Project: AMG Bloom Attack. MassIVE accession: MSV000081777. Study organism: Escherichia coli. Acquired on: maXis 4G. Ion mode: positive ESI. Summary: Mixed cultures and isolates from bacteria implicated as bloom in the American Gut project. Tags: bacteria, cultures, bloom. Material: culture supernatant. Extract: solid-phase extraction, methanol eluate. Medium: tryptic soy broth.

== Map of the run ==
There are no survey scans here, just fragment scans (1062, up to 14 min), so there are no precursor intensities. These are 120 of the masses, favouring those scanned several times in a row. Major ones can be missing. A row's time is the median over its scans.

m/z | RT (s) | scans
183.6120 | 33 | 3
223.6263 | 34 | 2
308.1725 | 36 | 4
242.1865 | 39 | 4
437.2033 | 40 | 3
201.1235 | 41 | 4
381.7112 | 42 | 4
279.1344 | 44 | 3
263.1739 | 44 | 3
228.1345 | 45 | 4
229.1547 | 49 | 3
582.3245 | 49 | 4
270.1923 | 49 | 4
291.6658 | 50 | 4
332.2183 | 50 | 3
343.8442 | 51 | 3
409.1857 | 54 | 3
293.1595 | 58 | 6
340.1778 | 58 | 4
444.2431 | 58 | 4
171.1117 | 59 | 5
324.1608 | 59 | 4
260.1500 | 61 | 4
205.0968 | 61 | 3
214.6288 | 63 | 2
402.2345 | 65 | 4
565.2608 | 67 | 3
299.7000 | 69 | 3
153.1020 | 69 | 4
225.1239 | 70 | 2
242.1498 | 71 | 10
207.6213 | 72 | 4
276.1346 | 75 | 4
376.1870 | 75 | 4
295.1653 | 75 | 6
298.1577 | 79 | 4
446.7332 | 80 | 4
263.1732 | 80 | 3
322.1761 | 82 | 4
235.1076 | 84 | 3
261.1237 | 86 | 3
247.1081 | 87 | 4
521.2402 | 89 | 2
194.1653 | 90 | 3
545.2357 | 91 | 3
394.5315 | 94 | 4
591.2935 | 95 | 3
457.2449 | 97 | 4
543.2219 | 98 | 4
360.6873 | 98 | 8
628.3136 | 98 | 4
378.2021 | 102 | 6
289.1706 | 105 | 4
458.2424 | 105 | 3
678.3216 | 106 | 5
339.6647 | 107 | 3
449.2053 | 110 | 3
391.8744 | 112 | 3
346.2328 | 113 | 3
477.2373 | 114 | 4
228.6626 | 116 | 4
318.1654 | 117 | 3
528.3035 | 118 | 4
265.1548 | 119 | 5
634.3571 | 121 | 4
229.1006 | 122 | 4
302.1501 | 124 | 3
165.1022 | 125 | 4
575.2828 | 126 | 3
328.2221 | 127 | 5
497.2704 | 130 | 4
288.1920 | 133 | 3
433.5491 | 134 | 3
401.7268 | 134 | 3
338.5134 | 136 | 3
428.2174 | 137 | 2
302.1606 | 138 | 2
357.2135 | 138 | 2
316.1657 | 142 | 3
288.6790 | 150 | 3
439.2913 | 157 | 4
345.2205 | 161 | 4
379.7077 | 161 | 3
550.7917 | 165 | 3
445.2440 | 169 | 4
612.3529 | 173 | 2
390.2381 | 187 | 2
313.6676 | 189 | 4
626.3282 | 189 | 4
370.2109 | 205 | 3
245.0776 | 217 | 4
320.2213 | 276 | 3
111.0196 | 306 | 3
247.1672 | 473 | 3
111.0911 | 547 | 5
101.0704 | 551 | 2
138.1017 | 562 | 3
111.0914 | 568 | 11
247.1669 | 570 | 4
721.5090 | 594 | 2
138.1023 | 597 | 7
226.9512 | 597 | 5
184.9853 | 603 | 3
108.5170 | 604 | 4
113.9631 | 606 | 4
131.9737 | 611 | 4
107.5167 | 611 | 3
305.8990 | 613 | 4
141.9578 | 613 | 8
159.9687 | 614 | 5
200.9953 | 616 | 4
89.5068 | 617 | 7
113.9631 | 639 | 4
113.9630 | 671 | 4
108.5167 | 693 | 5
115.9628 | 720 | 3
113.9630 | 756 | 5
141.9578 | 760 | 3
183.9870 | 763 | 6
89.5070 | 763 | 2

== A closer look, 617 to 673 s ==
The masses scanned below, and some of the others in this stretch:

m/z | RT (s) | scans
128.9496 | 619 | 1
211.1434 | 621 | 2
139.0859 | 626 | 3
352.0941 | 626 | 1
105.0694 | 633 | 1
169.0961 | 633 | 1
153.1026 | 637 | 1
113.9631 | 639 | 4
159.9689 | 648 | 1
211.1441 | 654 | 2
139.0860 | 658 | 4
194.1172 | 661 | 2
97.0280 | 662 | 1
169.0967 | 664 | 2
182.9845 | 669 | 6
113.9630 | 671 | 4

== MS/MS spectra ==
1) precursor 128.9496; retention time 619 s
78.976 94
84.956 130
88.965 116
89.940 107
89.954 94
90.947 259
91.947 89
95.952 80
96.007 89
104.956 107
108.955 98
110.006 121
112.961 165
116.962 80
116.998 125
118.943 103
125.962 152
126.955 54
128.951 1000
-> Ion formula probably C2H3Cl2O2+. A better scan would help confirm this. Much of the strong signal is not assigned to this ion.

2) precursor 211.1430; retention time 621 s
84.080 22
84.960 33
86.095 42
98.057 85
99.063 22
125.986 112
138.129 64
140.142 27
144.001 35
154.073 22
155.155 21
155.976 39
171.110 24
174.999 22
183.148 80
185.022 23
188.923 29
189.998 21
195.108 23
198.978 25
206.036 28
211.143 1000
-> The ion is C11H19N2O2+. A better scan would help confirm this.

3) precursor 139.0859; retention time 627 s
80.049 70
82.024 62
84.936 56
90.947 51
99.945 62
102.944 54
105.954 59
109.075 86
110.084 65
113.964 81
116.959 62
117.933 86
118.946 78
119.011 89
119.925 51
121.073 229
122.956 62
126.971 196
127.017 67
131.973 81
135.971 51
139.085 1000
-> The ion is C7H11N2O+. A better scan would help confirm this.

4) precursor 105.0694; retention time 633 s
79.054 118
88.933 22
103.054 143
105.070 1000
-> Ion formula probably C8H9+.

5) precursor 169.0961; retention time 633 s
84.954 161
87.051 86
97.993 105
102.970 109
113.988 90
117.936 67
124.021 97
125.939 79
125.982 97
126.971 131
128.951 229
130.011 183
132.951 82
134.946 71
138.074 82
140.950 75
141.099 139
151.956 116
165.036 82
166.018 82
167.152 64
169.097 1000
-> Ion formula probably C8H13N2O2+. A better scan would help confirm this.

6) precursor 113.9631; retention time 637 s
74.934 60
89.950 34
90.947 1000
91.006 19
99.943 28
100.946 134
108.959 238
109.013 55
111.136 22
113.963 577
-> Likely inorganic or metal-containing ion.

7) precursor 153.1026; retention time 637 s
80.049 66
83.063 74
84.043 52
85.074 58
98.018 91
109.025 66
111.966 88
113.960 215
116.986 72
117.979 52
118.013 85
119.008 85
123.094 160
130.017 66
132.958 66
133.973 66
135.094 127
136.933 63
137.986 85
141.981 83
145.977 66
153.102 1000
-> Ion formula probably C8H13N2O+. A better scan would help confirm this.

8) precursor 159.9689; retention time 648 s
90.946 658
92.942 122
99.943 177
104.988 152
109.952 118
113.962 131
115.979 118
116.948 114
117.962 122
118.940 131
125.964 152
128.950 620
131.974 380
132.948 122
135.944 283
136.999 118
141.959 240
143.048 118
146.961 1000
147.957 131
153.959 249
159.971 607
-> Likely inorganic or metal-containing ion. A better scan would help confirm this.

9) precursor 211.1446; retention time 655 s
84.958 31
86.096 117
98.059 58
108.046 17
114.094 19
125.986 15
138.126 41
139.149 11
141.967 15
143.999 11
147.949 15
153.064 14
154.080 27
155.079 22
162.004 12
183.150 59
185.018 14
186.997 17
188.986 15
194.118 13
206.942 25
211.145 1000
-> [M+H]+ of C11H18N2O2; a weak lead is Cyclo(proline-leucine), CC(C)CC1NC(=O)C2CCCN2C1=O or something close to it. Likely class: Carboxylic acids and derivatives.
Assigned peaks:
- 86.096 C5H12N+
- 98.059 C5H8NO+
- 138.126 C9H16N+
- 139.149 C10H19+
- 183.150 C10H19N2O+
- 194.118 C11H16NO2+
- 211.145 C11H19N2O2+ (precursor)
Structure candidates for C11H18N2O2 [M+H]+, most likely first:
- Cyclo(proline-leucine), CC(C)CC1NC(=O)C2CCCN2C1=O, p=0.34
- CCCCC1NC(=O)C2CCCN2C1=O, p=0.12
- none of these, p=0.54

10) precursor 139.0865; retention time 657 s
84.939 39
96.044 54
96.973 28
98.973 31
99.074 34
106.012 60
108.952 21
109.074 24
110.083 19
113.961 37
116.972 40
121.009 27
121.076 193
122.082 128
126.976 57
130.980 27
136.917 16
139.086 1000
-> Likely formula C7H10N2O ([M+H]+, ion C7H11N2O+).

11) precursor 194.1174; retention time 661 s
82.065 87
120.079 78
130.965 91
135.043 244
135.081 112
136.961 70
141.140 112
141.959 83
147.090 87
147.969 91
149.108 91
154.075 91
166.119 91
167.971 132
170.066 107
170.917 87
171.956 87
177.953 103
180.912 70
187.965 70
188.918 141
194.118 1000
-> Ion formula probably C11H16NO2+. A better scan would help confirm this.

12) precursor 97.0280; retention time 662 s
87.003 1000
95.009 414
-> Ion formula probably C5H5O2+. A better scan would help confirm this.

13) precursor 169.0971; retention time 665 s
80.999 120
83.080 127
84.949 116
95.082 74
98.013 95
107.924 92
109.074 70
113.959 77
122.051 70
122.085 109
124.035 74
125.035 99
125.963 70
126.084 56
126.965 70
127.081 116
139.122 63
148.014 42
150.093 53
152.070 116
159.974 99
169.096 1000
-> Ion formula probably C8H13N2O2+.

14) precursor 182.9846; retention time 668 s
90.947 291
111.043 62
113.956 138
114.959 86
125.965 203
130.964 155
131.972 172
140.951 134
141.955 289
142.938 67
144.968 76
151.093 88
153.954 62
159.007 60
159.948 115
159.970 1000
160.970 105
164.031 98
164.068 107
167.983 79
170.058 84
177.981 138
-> Likely inorganic or metal-containing ion. A better scan would help confirm this.

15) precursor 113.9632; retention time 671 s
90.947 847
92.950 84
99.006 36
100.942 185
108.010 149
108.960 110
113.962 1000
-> Likely inorganic or metal-containing ion.

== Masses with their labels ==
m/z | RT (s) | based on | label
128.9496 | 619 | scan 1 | tentatively C2H3Cl2O2+ (the spectrum may be mixed)
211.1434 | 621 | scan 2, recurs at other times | probably C11H19N2O2+ (perhaps background, or a peak's tail)
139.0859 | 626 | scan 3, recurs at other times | probably C7H11N2O+ (perhaps background, or a peak's tail)
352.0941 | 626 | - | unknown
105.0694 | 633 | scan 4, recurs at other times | tentatively C8H9+ (perhaps background, or a peak's tail)
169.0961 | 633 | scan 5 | tentatively C8H13N2O2+
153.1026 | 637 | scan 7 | tentatively C8H13N2O+
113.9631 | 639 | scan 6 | probably an inorganic or metal-containing ion
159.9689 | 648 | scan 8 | probably an inorganic or metal-containing ion
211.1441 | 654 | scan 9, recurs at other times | tentatively Cyclo(proline-leucine) or an isomer, C11H18N2O2 [M+H]+ (perhaps background, or a peak's tail)
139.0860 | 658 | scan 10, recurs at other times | probably C7H10N2O [M+H]+ (perhaps background, or a peak's tail)
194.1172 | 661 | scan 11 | tentatively C11H16NO2+
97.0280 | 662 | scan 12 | tentatively C5H5O2+
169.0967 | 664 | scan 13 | tentatively C8H13N2O2+
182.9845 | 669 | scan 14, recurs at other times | probably an inorganic or metal-containing ion (perhaps background, or a peak's tail)
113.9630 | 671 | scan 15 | probably an inorganic or metal-containing ion